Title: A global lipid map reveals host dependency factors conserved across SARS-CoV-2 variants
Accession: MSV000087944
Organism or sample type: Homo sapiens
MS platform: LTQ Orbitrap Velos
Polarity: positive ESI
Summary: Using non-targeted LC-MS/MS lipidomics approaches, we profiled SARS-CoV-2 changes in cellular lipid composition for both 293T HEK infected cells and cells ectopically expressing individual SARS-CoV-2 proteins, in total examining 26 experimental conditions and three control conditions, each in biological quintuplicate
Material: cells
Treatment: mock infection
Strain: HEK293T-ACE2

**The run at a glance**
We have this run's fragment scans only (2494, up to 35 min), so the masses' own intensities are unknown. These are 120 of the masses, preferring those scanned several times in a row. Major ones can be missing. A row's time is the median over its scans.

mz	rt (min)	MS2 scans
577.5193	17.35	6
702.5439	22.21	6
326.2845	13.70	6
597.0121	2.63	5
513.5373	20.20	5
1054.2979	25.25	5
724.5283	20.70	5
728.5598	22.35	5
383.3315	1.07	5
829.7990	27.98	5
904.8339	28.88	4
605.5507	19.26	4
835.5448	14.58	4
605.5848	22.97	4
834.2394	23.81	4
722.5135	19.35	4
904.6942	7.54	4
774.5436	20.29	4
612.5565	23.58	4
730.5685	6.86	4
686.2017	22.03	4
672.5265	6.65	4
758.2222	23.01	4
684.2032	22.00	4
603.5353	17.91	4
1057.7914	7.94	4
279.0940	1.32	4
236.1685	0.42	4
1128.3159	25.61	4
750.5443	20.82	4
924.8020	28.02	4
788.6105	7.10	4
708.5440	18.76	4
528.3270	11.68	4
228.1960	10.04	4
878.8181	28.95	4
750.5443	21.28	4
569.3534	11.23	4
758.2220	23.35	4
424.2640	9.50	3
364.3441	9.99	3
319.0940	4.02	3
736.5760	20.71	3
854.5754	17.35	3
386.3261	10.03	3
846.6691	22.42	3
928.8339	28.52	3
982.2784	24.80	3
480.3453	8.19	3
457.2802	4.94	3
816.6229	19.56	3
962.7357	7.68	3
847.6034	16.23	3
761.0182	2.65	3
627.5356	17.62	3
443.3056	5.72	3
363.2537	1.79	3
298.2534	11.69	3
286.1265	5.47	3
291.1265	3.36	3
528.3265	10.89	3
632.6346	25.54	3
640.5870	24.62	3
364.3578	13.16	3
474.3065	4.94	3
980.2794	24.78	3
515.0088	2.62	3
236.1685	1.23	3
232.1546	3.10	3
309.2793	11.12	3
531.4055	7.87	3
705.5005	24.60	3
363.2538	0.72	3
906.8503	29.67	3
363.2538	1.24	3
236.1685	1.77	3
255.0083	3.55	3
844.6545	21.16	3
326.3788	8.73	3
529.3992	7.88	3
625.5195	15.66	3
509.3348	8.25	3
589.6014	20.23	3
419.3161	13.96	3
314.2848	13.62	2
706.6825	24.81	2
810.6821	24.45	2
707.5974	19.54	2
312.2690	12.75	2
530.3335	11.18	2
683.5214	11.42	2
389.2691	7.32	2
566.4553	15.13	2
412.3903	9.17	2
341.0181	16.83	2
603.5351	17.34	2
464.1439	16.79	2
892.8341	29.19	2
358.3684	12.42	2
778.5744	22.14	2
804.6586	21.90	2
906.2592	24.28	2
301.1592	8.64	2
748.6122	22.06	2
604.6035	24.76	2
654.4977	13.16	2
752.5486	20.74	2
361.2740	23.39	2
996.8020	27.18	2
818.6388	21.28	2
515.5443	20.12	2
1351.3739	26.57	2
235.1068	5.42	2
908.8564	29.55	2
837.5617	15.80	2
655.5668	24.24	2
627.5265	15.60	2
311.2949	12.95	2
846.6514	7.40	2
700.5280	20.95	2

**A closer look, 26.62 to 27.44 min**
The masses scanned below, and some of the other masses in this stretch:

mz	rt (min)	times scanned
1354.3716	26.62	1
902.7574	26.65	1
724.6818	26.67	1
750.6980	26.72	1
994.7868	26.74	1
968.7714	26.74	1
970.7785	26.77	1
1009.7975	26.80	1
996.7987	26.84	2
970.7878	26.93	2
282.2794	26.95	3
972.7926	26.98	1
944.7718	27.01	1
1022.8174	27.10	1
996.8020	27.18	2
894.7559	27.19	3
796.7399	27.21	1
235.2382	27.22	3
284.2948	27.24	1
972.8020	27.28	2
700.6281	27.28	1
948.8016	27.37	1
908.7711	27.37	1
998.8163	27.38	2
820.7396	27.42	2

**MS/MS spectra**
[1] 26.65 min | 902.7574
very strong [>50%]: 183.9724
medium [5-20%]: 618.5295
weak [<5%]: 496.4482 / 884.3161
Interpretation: Tentative composition C52H105NO8P+. This scan alone may not settle the call. Some main peaks are unassigned, so the spectrum may be mixed.

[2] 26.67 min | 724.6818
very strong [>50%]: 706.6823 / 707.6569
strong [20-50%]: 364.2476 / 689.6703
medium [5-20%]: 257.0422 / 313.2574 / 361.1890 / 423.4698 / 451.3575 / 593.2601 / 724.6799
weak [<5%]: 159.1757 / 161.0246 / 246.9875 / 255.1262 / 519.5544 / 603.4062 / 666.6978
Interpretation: Tentative composition C45H90NO5+.

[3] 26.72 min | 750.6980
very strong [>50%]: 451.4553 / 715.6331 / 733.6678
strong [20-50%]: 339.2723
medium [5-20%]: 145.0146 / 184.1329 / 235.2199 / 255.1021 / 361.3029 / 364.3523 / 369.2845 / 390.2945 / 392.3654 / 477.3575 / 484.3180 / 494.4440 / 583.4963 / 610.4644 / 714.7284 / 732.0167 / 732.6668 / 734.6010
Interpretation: Tentative composition C47H92NO5+.

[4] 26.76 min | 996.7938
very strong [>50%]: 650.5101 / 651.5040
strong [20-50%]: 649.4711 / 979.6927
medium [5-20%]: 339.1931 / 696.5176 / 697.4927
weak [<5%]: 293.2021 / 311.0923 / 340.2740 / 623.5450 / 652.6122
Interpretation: Ion formula C65H104NO6+; adduct and structure open. What was isolated is the M+2 isotope of that ion.

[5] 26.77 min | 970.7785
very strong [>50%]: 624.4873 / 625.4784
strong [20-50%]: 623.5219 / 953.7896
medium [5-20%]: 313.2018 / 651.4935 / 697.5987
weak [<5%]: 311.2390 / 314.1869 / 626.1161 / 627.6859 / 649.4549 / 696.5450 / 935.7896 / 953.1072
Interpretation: Tentative composition C63H102NO6+. What was isolated is the M+2 isotope of that ion.

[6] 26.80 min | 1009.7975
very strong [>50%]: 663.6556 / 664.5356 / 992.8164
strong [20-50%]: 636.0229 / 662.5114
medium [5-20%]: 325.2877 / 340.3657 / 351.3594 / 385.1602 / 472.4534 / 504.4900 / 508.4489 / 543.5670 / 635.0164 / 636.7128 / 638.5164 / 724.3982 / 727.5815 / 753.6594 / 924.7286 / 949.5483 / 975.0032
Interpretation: Tentative composition C65H105N2O6+. This ion alone may not settle the call.

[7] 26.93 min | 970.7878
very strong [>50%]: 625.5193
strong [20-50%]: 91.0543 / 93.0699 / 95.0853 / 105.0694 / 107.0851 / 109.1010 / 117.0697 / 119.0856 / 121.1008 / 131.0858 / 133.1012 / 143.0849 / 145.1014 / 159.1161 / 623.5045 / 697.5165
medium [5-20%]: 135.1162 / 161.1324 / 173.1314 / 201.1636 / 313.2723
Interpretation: Level 3: TG 60:11 | C63H100O6 | [M+NH4]+. Sum composition; the individual chains are not resolved.
Peak assignments: 91.0543 = C7H7+; 93.0699 = C7H9+; 95.0853 = C7H11+; 105.0694 = C8H9+; 107.0851 = C8H11+; 109.1010 = C8H13+; 117.0697 = C9H9+; 119.0856 = C9H11+; 121.1008 = C9H13+; 131.0858 = C10H11+; 133.1012 = C10H13+; 135.1162 = C10H15+; 143.0849 = C11H11+; 145.1014 = C11H13+; 159.1161 = C12H15+; 161.1324 = C12H17+; 201.1636 = C15H21+; 623.5045 = C41H67O4+; 625.5193 = C41H69O4+

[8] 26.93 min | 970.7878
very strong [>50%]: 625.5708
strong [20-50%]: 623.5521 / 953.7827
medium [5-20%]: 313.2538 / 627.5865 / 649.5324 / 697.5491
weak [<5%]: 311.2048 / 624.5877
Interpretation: Ion formula C63H104NO6+; adduct and structure open. Estimated probability 0.92.
Peak assignments: 313.2538 = C22H33O+; 625.5708 = C46H73+; 627.5865 = C46H75+; 953.7827 = C63H103NO5+•

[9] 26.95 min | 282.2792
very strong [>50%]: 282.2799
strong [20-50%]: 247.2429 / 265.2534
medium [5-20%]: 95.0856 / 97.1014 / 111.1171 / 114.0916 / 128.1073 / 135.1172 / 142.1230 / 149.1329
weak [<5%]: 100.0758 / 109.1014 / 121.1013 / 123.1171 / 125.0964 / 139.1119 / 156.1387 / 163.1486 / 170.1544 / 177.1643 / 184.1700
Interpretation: Tentatively the lipid FA 18:1 amide (C18H35NO, [M+H]+). Estimated probability 0.61.
Peak assignments: 95.0856 = C7H11+; 97.1014 = C7H13+; 100.0758 = C5H10NO+; 109.1014 = C8H13+; 111.1171 = C8H15+; 114.0916 = C6H12NO+; 121.1013 = C9H13+; 123.1171 = C9H15+; 125.0964 = C8H13O+; 128.1073 = C7H14NO+; 135.1172 = C10H15+; 139.1119 = C9H15O+; 142.1230 = C8H16NO+; 149.1329 = C11H17+; 156.1387 = C9H18NO+; 170.1544 = C10H20NO+; 184.1700 = C11H22NO+ loss of C7H14; 247.2429 = C18H31+ loss of H2O + NH3; 265.2534 = C18H33O+ loss of NH3; 282.2799 = C18H36NO+ precursor

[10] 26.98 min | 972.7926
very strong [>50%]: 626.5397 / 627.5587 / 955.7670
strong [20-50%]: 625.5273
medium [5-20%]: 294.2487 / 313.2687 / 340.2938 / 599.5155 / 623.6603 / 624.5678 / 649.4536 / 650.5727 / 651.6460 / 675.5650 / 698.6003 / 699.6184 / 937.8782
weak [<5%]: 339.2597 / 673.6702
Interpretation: Tentative composition C63H104NO6+. What was isolated is the M+2 isotope of that ion. Estimated probability 0.76.

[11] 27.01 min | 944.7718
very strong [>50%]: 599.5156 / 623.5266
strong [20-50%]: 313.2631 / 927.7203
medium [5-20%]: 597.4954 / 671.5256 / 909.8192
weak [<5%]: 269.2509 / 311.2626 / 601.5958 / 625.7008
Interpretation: Tentative composition C61H102NO6+.

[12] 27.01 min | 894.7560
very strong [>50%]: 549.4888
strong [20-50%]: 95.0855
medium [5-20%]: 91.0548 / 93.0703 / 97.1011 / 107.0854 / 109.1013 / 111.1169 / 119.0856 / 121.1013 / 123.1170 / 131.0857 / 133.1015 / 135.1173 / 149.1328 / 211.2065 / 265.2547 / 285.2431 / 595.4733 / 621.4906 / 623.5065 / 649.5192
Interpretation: Lipid: TG 54:7 (C57H96O6, [M+NH4]+). Only the total of carbons and double bonds is known.
Peak assignments: 91.0548 = C7H7+; 93.0703 = C7H9+; 95.0855 = C7H11+; 97.1011 = C7H13+; 107.0854 = C8H11+; 109.1013 = C8H13+; 111.1169 = C8H15+; 119.0856 = C9H11+; 121.1013 = C9H13+; 123.1170 = C9H15+; 131.0857 = C10H11+; 133.1015 = C10H13+; 135.1173 = C10H15+; 149.1328 = C11H17+; 211.2065 = C14H27O+; 285.2431 = C17H33O3+; 549.4888 = C35H65O4+; 595.4733 = C39H63O4+; 621.4906 = C41H65O4+; 623.5065 = C41H67O4+; 649.5192 = C43H69O4+

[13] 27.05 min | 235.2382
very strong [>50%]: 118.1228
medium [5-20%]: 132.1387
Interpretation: Ion formula C12H31N2O2+; adduct and structure open. This scan alone may not settle the call. Estimated probability 0.95.
Peak assignments: 118.1228 = C6H16NO+; 132.1387 = C7H18NO+

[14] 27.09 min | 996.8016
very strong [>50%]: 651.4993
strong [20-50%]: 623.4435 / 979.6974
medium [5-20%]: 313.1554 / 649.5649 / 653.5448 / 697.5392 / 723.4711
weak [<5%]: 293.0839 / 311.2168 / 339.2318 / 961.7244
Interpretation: Tentative composition C65H106NO6+.
Peak assignments: 649.5649 = C40H75NO5+•; 651.4993 = C42H67O5+; 697.5392 = C44H73O6+

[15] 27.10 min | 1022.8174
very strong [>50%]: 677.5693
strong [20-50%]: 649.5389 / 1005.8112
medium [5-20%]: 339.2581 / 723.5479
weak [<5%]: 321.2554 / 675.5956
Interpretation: Tentative composition C67H108NO6+.

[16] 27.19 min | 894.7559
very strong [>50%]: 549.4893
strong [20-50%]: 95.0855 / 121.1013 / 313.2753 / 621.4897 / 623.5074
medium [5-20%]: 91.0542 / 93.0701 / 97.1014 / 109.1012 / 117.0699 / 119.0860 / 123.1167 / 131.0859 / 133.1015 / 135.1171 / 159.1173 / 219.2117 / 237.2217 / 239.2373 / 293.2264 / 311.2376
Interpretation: Level 3: TG 54:7 | C57H96O6 | [M+NH4]+. Sum composition; the individual chains are not resolved.
Peak assignments: 91.0542 = C7H7+; 93.0701 = C7H9+; 95.0855 = C7H11+; 97.1014 = C7H13+; 109.1012 = C8H13+; 117.0699 = C9H9+; 119.0860 = C9H11+; 121.1013 = C9H13+; 123.1167 = C9H15+; 131.0859 = C10H11+; 133.1015 = C10H13+; 135.1171 = C10H15+; 159.1173 = C12H15+; 219.2117 = C16H27+; 237.2217 = C16H29O+; 239.2373 = C16H31O+; 293.2264 = C22H29+; 311.2376 = C22H31O+; 313.2753 = C19H37O3+; 549.4893 = C35H65O4+; 621.4897 = C41H65O4+

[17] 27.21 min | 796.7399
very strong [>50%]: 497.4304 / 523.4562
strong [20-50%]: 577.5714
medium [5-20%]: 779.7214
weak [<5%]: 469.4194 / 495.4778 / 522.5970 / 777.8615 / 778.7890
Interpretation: Tentative composition C49H98NO6+.

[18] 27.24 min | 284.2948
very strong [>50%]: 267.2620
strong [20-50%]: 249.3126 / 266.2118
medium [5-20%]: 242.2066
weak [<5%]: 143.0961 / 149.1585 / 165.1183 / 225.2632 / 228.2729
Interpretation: Tentative composition C18H38NO+. Some main peaks are unassigned, so the spectrum may be mixed.

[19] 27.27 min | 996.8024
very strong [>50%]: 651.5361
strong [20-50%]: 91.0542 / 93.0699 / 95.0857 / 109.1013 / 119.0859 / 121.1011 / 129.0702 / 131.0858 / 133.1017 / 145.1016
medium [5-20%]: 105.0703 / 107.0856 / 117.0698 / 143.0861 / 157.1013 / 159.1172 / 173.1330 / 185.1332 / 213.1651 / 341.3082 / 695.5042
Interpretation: Level 3: TG 62:12 | C65H102O6 | [M+NH4]+. Sum composition; the individual chains are not resolved.
Peak assignments: 91.0542 = C7H7+; 93.0699 = C7H9+; 95.0857 = C7H11+; 105.0703 = C8H9+; 107.0856 = C8H11+; 109.1013 = C8H13+; 117.0698 = C9H9+; 119.0859 = C9H11+; 121.1011 = C9H13+; 129.0702 = C10H9+; 131.0858 = C10H11+; 133.1017 = C10H13+; 143.0861 = C11H11+; 145.1016 = C11H13+; 157.1013 = C12H13+; 159.1172 = C12H15+; 173.1330 = C13H17+; 185.1332 = C14H17+; 213.1651 = C16H21+; 341.3082 = C24H39N+•; 651.5361 = C43H71O4+; 695.5042 = C47H67O4+

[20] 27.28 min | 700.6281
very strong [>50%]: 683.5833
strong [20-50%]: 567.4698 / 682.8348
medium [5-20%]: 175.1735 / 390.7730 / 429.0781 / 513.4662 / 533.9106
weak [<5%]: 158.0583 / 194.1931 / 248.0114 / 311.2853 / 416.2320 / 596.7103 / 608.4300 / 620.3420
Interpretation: Tentative composition C42H86NO4S+. This scan alone may not settle the call.

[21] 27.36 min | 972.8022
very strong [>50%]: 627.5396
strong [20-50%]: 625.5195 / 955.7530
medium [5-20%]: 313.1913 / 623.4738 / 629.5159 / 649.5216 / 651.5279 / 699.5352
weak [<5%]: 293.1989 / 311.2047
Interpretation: Ion formula C63H106NO6+; adduct and structure open. Estimated probability 1.00. Likely class: Glycerolipids.
Peak assignments: 625.5195 = C41H69O4+; 627.5396 = C44H69NO+•; 629.5159 = C40H69O5+; 649.5216 = C43H69O4+; 699.5352 = C47H71O4+

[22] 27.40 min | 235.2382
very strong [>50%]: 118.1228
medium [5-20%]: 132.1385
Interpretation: Tentative composition C12H31N2O2+. Estimated probability 0.86.
Peak assignments: 118.1228 = C6H16NO+; 132.1385 = C7H18NO+

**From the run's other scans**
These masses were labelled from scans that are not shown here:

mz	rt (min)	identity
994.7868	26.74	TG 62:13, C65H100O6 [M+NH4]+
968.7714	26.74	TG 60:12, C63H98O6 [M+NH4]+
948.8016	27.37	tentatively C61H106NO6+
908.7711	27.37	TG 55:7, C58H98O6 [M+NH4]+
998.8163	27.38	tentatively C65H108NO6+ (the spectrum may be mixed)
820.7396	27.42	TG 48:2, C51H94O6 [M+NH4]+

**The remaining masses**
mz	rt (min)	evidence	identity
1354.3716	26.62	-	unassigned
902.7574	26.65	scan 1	tentatively C52H105NO8P+ (the spectrum may be mixed)
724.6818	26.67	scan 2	tentatively C45H90NO5+
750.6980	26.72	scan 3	tentatively C47H92NO5+
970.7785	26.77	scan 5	perhaps an isotope peak of C63H102NO6+
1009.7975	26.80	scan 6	tentatively C65H105N2O6+
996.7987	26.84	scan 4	perhaps an isotope peak of C65H104NO6+
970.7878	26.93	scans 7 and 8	TG 60:11, C63H100O6 [M+NH4]+
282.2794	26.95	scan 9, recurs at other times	tentatively FA 18:1 amide, C18H35NO [M+H]+, usually a lab contaminant (perhaps background, or a peak's tail)
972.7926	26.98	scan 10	perhaps an isotope peak of C63H104NO6+
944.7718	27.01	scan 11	tentatively C61H102NO6+
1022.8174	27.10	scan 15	tentatively C67H108NO6+
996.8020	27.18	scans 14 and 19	TG 62:12, C65H102O6 [M+NH4]+
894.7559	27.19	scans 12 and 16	TG 54:7, C57H96O6 [M+NH4]+
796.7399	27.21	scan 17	tentatively C49H98NO6+
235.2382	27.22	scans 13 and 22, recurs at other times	probably C12H31N2O2+ (perhaps background, or a peak's tail)
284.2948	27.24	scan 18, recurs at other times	tentatively C18H38NO+ (the spectrum may be mixed) (perhaps background, or a peak's tail)
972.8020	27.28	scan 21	C63H106NO6+
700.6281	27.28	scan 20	tentatively C42H86NO4S+